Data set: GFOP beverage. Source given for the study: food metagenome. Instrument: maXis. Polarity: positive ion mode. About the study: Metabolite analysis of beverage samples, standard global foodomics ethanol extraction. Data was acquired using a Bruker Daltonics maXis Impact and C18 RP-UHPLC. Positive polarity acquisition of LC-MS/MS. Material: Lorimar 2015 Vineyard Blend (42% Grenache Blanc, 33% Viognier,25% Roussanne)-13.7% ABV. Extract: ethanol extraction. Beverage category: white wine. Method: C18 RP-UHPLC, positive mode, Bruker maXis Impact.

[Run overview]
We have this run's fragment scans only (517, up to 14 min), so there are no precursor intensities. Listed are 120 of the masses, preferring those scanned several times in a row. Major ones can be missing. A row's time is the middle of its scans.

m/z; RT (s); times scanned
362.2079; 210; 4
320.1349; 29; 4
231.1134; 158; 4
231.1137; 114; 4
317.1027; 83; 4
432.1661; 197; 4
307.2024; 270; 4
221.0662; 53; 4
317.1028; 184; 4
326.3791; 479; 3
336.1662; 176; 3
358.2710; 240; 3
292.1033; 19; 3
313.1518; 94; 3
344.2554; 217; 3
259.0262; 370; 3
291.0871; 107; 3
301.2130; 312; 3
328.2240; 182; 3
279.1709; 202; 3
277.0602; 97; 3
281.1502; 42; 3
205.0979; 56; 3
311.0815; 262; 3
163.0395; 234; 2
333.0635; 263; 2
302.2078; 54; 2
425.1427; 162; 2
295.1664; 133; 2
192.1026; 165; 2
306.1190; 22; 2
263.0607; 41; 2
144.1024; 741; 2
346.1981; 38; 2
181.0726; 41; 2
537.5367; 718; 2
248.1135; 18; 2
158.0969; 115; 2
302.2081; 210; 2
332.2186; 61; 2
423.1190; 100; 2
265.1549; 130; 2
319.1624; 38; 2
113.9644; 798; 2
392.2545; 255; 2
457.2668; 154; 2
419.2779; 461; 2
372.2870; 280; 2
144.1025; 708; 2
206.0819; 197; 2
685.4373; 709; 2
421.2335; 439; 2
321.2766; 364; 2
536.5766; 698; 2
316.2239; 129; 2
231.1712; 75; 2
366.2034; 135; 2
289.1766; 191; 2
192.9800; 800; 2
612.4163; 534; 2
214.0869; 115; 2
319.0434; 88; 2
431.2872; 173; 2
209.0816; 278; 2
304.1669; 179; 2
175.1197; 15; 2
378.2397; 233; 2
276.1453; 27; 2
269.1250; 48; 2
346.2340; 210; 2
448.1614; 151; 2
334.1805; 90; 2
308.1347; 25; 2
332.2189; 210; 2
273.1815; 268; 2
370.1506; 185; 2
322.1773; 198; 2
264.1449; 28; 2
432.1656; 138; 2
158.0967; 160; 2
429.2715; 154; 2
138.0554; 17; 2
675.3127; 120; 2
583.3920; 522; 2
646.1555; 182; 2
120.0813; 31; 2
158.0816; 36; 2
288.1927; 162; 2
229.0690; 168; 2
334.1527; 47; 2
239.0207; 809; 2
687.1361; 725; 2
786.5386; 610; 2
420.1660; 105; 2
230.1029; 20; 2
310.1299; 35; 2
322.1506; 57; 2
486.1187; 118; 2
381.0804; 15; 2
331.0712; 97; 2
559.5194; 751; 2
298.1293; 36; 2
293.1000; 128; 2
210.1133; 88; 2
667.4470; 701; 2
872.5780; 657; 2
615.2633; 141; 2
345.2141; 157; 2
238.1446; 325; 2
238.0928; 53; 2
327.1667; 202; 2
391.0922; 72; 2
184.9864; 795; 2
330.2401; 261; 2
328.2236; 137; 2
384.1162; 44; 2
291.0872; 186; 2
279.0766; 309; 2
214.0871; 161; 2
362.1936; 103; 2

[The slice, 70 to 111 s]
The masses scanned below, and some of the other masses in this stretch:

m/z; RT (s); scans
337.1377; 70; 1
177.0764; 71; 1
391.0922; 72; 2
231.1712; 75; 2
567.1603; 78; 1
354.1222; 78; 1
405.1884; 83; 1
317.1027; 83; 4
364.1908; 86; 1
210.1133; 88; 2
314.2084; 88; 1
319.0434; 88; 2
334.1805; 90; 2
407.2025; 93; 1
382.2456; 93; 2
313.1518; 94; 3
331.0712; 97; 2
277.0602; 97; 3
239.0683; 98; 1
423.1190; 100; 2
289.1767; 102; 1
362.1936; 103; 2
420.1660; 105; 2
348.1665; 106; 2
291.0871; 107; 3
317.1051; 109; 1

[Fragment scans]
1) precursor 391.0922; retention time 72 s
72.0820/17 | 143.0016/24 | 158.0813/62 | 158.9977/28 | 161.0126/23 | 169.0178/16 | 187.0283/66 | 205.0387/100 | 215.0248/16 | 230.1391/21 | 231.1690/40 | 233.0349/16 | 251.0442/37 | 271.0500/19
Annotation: Unknown.

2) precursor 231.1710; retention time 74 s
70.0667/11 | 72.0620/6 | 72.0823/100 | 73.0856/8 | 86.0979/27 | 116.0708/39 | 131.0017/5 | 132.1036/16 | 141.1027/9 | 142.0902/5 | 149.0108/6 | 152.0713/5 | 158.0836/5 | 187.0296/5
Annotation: Ion formula probably C11H23N2O3+. The call may need more than this one scan.

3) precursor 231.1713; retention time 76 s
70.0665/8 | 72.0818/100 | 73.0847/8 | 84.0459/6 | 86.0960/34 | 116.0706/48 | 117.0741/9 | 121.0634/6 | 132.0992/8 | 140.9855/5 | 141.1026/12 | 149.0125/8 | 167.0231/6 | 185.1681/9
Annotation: Ion formula probably C11H23N2O3+. The call may need more than this one scan. Confidence 0.78.
Fragment ions: 72.0818 C4H10N+ loss of C7H13NO3; 86.0960 C5H12N+ loss of C6H11NO3; 116.0706 C5H10NO2+ loss of C6H13NO; 141.1026 C7H13N2O+ loss of C4H10O2

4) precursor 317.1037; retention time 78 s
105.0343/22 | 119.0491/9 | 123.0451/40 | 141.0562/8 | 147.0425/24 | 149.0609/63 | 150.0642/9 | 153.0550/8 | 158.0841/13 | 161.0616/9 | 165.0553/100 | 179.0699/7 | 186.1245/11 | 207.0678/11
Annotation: Ion formula C17H17O6+; adduct and structure open. Confidence 0.98.
Fragment ions: 105.0343 C7H5O+; 119.0491 C8H7O+ loss of C9H10O5; 123.0451 C7H7O2+ loss of C10H10O4; 141.0562 C7H9O3+ loss of C10H8O3; 149.0609 C9H9O2+ loss of C8H8O4; 153.0550 C8H9O3+ loss of C9H8O3; 165.0553 C9H9O3+ loss of C8H8O3

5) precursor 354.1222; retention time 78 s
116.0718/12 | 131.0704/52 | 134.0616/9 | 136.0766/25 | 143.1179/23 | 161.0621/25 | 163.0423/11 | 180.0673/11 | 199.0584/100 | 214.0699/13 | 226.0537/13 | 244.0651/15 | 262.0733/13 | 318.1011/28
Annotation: Precursor loses 2 H2O to 318.1011. Fragments with one fitting formula: 136.0766 C8H10NO+, 131.0704 C6H11O3+. Possible markers: 136.0766 (tyrosine immonium).

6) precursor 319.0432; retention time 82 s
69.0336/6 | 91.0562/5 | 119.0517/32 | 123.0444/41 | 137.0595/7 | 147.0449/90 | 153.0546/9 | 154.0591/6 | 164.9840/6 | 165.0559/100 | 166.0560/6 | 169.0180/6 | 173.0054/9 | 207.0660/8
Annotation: Ion formula probably C13H12NaO8+. Confidence 0.54.
Fragment ions: 69.0336 C4H5O+; 123.0444 C7H7O2+ loss of C6H5NaO6; 137.0595 C8H9O2+ loss of C5H3NaO6; 147.0449 C9H7O2+ loss of C4H5NaO6; 153.0546 C8H9O3+ loss of C5H3NaO5; 165.0559 C9H9O3+ loss of C4H3NaO5; 173.0054 C4H6NaO6+ loss of C9H6O2; 207.0660 C11H11O4+ loss of C2HNaO4
Ranked candidates for C13H12O8 [M+Na]+: Coutaric acid, O=C(C=Cc1ccc(O)cc1)OC(C(=O)O)C(O)C(=O)O: 39%; something else: 61%

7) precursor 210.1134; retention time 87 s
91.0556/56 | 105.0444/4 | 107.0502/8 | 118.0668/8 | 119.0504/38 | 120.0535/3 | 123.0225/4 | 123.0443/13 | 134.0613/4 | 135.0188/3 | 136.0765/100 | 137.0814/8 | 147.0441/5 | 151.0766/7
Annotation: Tyrosine ethyl ester, CCOC(=O)C(N)Cc1ccc(O)cc1; C11H15NO3, [M+H]+. No standard was run. Confidence 0.93.
Fragment ions: 107.0502 C7H7O+ hydroxybenzyl; 119.0504 C8H7O+ loss of C3H9NO2; 123.0443 C7H7O2+ loss of C4H9NO; 134.0613 C8H8NO+ loss of C3H8O2; 136.0765 C8H10NO+ tyrosine immonium; 147.0441 C9H7O2+; 151.0766 C9H11O2+ loss of C2H5NO
Ranked candidates for C11H15NO3 [M+H]+: Tyrosine ethyl ester, CCOC(=O)C(N)Cc1ccc(O)cc1: 93%; something else: 7%

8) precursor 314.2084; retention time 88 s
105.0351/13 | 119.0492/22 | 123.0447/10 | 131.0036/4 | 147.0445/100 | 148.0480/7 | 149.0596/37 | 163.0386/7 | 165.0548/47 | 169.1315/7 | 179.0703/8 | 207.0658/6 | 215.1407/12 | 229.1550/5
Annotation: Ion formula probably C15H28N3O4+. The call may need more than this one scan. Confidence 0.66.
Fragment ions: 119.0492 C8H7O+; 123.0447 C7H7O2+ loss of C8H21N3O2; 147.0445 C9H7O2+; 149.0596 C9H9O2+; 165.0548 C9H9O3+; 215.1407 C10H19N2O3+ loss of C5H9NO; 229.1550 C11H21N2O3+ loss of C4H7NO
Ranked candidates for C15H27N3O4 [M+H]+: Val-Val-Pro, CC(C)C(N)C(=O)NC(C(=O)N1CCCC1C(=O)O)C(C)C: 17%; something else: 83%

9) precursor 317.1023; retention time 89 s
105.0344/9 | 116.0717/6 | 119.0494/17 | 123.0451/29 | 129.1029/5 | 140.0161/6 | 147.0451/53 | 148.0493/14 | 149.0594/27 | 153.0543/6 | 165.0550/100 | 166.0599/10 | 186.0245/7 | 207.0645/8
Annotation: Ion formula probably C17H17O6+. A better scan would help confirm this. Confidence 0.86.
Fragment ions: 105.0344 C7H5O+; 119.0494 C8H7O+ loss of C9H10O5; 123.0451 C7H7O2+ loss of C10H10O4; 147.0451 C9H7O2+ loss of C8H10O4; 149.0594 C9H9O2+ loss of C8H8O4; 153.0543 C8H9O3+ loss of C9H8O3; 165.0550 C9H9O3+ loss of C8H8O3

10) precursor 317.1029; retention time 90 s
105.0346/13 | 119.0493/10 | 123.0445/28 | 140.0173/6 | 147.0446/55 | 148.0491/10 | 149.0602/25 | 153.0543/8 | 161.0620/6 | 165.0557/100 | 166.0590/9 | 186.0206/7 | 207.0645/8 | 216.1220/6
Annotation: C17H17O6+; most likely C17H16O6 as [M+H]+. No structure assigned. Confidence 0.82.
Fragment ions: 105.0346 C7H5O+; 119.0493 C8H7O+ loss of C9H10O5; 123.0445 C7H7O2+ loss of C10H10O4; 147.0446 C9H7O2+ loss of C8H10O4; 149.0602 C9H9O2+ loss of C8H8O4; 153.0543 C8H9O3+ loss of C9H8O3; 165.0557 C9H9O3+ loss of C8H8O3

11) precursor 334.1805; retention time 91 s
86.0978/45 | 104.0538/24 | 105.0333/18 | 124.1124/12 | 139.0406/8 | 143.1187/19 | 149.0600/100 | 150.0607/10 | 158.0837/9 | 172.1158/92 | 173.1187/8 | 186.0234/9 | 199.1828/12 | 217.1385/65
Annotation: C14H28N3O4S+; most likely C14H27N3O4S as [M+H]+. No structure assigned. Confidence 0.96.
Fragment ions: 104.0538 C4H10NS+; 105.0333 C7H5O+; 124.1124 C8H14N+; 143.1187 C7H15N2O+ loss of C7H13NO3S; 149.0600 C9H9O2+; 172.1158 C9H18NS+ loss of C5H10N2O4; 217.1385 C10H21N2OS+ loss of C4H7NO3
Ranked candidates for C14H27N3O4S [M+H]+: Met-Leu-Ala, CSCCC(N)C(=O)NC(CC(C)C)C(=O)NC(C)C(=O)O: 7%; Met-Ile-Ala, CCC(C)C(NC(=O)C(N)CCSC)C(=O)NC(C)C(=O)O: 5%; something else: 88%

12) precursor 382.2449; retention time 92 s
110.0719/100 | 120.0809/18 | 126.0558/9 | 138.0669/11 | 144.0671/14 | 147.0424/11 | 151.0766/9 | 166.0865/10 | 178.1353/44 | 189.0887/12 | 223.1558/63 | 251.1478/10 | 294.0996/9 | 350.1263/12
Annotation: Fragments with one fitting formula: 138.0669 C6H8N3O+, 126.0558 C6H8NO2+, 120.0809 C8H10N+, 110.0719 C5H8N3+. Possible markers: 120.0809 (phenylalanine immonium), 110.0719 (histidine immonium). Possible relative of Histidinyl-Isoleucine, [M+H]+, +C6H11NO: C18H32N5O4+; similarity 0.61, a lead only.

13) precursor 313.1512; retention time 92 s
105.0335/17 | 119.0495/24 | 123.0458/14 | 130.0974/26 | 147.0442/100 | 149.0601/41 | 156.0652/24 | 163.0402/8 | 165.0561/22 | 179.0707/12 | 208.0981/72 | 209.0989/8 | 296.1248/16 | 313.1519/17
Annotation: C13H21N4O5+ fits the precursor's mass; [M+H]+ of C13H20N4O5. Structure not assigned.
Fragment ions: 105.0335 C7H5O+; 119.0495 C8H7O+ loss of C5H14N4O4; 130.0974 C5H12N3O+ loss of C8H9NO4; 147.0442 C9H7O2+ loss of C4H14N4O3; 149.0601 C9H9O2+ loss of C4H12N4O3; 163.0402 C9H7O3+ loss of C4H14N4O2; 165.0561 C9H9O3+ loss of C4H12N4O2; 179.0707 C10H11O3+ loss of C3H10N4O2; 208.0981 C11H14NO3+ loss of C2H7N3O2; 296.1248 C13H18N3O5+ loss of NH3; 313.1519 precursor

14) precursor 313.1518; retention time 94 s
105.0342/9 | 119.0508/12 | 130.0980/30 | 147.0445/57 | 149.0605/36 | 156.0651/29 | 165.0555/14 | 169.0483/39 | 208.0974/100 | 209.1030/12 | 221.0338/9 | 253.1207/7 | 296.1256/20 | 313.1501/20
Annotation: Precursor loses NH3 to 296.1256. Candidate ion formulas, none certain: C13H21N4O5+, score 0.90. If right, neutral C13H20N4O5, [M+H]+. Under C13H21N4O5+: fragment formulas: 296.1256 C13H18N3O5+, 208.0974 C11H14NO3+, 165.0555 C9H9O3+, 149.0605 C9H9O2+, 147.0445 C9H7O2+, 130.0980 C5H12N3O+, 105.0342 C7H5O+.

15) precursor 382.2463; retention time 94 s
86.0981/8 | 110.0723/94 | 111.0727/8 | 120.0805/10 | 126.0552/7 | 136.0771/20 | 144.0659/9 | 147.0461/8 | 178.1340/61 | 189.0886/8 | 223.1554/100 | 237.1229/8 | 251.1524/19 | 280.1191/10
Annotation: C18H32N5O4+; most likely C18H31N5O4 as [M+H]+. No structure assigned. Confidence 0.95.
Fragment ions: 110.0723 C5H8N3+; 120.0805 C8H10N+; 126.0552 C6H8NO2+; 136.0771 C8H10NO+; 144.0659 C6H10NO3+; 178.1340 C10H16N3+; 189.0886 C7H13N2O4+ loss of C11H19N3; 223.1554 C11H19N4O+ loss of C7H13NO3; 251.1524 C14H21NO3+•
Ranked candidates for C18H31N5O4 [M+H]+: CC(C)CC(NC(=O)C(CC(C)C)NC(=O)C(N)Cc1cnc[nH]1)C(=O)O: 16%; CCC(C)C(NC(=O)C(CC(C)C)NC(=O)C(N)Cc1cnc[nH]1)C(=O)O: 8%; CCC(C)C(NC(=O)C(NC(=O)C(N)Cc1cnc[nH]1)C(C)CC)C(=O)O: 8%; CCC(C)C(NC(=O)C(N)Cc1cnc[nH]1)C(=O)NC(CC(C)C)C(=O)O: 6%; something else: 62%

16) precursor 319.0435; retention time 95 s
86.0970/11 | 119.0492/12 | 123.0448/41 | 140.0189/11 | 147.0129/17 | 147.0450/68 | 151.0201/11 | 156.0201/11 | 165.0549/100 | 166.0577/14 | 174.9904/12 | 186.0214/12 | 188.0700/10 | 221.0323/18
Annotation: Fragments with one fitting formula: 123.0448 C7H7O2+, 86.0970 C5H12N+.

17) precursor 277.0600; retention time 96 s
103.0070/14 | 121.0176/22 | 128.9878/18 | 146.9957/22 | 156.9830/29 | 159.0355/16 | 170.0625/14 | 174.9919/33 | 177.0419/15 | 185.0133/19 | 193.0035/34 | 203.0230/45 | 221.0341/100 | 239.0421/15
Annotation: Reads as metal adduct ion. Confidence 0.82.

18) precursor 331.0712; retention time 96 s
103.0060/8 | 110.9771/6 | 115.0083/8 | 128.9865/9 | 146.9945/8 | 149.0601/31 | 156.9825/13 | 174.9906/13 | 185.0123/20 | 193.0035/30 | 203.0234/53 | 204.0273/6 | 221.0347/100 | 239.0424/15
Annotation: Likely calcium adduct ion: CaC12H19O8+. Confidence 0.59.

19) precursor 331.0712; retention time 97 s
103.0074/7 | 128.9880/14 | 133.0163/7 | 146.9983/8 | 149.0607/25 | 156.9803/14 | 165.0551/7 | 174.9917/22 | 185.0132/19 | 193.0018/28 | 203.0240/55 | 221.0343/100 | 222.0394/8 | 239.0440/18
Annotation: Likely calcium adduct ion: CaC12H19O8+. Confidence 0.59.

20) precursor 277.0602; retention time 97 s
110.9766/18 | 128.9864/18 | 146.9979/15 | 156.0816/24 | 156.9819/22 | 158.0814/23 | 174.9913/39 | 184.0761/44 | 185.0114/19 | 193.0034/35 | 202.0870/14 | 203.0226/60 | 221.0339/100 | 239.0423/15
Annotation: Reads as metal adduct ion. Confidence 0.82.

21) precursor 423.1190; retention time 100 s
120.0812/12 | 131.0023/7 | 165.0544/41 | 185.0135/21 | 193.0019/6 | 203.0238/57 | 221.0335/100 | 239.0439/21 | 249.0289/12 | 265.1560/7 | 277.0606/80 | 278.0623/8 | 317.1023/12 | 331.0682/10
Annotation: Precursor loses C6H10O4 to 277.0606. Fragments with one fitting formula: 120.0812 C8H10N+. Candidate ion formulas, none certain: C14H23N4O9S+, score 0.09.

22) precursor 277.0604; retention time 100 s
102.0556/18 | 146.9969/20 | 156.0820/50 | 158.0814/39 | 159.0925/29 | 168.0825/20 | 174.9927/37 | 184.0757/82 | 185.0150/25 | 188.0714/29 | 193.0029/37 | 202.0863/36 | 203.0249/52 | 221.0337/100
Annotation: Reads as metal adduct ion. A better scan would help confirm this. Confidence 0.81.

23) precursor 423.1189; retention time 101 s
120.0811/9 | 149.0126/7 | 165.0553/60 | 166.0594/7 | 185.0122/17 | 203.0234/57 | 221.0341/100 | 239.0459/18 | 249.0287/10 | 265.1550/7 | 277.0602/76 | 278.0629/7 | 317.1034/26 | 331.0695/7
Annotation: Precursor loses C6H10O4 to 277.0602. Fragments with one fitting formula: 120.0811 C8H10N+.

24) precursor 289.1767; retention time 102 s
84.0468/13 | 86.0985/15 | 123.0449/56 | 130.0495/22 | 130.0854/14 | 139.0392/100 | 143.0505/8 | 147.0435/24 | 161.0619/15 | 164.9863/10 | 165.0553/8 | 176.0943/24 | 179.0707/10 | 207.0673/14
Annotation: Fragments with one fitting formula: 139.0392 C7H7O3+, 123.0449 C7H7O2+.

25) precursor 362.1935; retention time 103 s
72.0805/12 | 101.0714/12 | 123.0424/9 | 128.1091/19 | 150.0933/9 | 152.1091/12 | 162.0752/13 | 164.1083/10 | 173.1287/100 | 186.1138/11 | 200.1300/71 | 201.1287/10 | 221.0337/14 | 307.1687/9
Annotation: Ion formula probably C15H28N3O7+. The call may need more than this one scan. Confidence 0.58.
Fragment ions: 72.0805 C4H10N+; 101.0714 C4H9N2O+; 164.1083 C10H14NO+ loss of C5H14N2O6; 173.1287 C8H17N2O2+ loss of C7H11NO5; 186.1138 C9H16NO3+ loss of C6H12N2O4; 201.1287 C14H17O+

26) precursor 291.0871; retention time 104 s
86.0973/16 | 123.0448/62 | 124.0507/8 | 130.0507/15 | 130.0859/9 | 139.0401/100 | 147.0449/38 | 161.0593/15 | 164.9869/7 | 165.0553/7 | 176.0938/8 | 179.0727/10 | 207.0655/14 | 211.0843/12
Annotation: Fragments with one fitting formula: 139.0401 C7H7O3+, 130.0507 C5H8NO3+, 123.0448 C7H7O2+, 86.0973 C5H12N+. Possible markers: 86.0973 (leucine or isoleucine immonium).

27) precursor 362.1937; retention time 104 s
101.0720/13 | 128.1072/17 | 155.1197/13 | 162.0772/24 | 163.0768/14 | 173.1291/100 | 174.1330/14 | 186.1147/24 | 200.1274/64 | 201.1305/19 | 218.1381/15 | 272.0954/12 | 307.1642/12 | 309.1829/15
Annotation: Fragments with one fitting formula: 173.1291 C8H17N2O2+, 128.1072 C7H14NO+.

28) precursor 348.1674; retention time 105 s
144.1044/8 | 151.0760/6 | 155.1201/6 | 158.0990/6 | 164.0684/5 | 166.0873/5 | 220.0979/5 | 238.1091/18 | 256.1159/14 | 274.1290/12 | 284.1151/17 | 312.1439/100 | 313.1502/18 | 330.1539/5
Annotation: C15H26NO8+; most likely C15H25NO8 as [M+H]+. No structure assigned.

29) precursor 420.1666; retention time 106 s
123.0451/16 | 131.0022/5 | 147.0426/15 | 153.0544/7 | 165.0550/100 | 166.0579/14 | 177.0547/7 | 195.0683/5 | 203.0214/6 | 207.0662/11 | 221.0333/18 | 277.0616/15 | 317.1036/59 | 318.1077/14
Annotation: Ion formula C21H26NO8+; adduct and structure open. Confidence 0.91.
Fragment ions: 123.0451 C7H7O2+; 153.0544 C8H9O3+; 165.0550 C9H9O3+; 177.0547 C10H9O3+; 207.0662 C11H11O4+; 221.0333 C10H7NO5+•; 317.1036 C17H17O6+ loss of C4H9NO2

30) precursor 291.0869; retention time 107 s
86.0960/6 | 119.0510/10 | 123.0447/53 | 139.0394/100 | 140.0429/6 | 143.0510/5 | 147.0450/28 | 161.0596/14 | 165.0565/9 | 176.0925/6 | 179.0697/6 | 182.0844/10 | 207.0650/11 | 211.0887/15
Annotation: Ion formula probably C15H15O6+. The call may need more than this one scan. Confidence 0.62.
Fragment ions: 123.0447 C7H7O2+ loss of C8H8O4; 139.0394 C7H7O3+ loss of C8H8O3; 147.0450 C9H7O2+ loss of C6H8O4; 161.0596 C10H9O2+ loss of C5H6O4

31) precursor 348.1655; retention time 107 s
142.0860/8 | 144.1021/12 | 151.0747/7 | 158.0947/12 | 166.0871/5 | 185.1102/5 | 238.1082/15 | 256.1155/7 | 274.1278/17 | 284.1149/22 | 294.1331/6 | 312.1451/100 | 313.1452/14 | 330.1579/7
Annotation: C15H26NO8+; most likely C15H25NO8 as [M+H]+. No structure assigned. Confidence 0.97.
Fragment ions: 142.0860 C7H12NO2+; 144.1021 C7H14NO2+; 166.0871 C9H12NO2+ loss of C6H14O6; 238.1082 C12H16NO4+; 284.1149 C13H18NO6+; 312.1451 C15H22NO6+ loss of 2 H2O

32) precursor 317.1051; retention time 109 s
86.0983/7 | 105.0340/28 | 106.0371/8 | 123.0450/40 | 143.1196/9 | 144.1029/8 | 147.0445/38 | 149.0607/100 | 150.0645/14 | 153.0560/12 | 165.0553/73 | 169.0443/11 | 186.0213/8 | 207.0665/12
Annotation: Fragments with one fitting formula: 123.0450 C7H7O2+.

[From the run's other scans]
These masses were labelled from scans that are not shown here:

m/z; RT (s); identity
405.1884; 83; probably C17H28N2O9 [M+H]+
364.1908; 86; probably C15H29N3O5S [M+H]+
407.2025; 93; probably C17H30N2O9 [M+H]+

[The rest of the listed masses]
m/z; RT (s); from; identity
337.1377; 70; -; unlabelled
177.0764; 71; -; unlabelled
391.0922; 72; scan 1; unlabelled
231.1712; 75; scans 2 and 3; tentatively C11H23N2O3+
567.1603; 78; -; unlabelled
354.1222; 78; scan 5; unlabelled
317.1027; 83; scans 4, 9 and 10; probably C17H16O6 [M+H]+
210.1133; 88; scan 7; Tyrosine ethyl ester, C11H15NO3 [M+H]+
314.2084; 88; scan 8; tentatively C15H28N3O4+
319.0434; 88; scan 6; tentatively C13H12NaO8+
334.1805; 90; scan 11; probably C14H27N3O4S [M+H]+
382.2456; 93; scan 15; probably C18H31N5O4 [M+H]+
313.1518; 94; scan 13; probably C13H20N4O5 [M+H]+
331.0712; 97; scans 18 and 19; probably a calcium adduct ion
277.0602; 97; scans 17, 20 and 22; probably a metal adduct ion
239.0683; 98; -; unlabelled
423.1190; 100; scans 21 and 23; unlabelled
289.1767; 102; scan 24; unlabelled
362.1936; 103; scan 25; tentatively C15H28N3O7+
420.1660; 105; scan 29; C21H26NO8+
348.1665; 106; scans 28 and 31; probably C15H25NO8 [M+H]+
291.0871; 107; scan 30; tentatively C15H15O6+
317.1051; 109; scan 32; unlabelled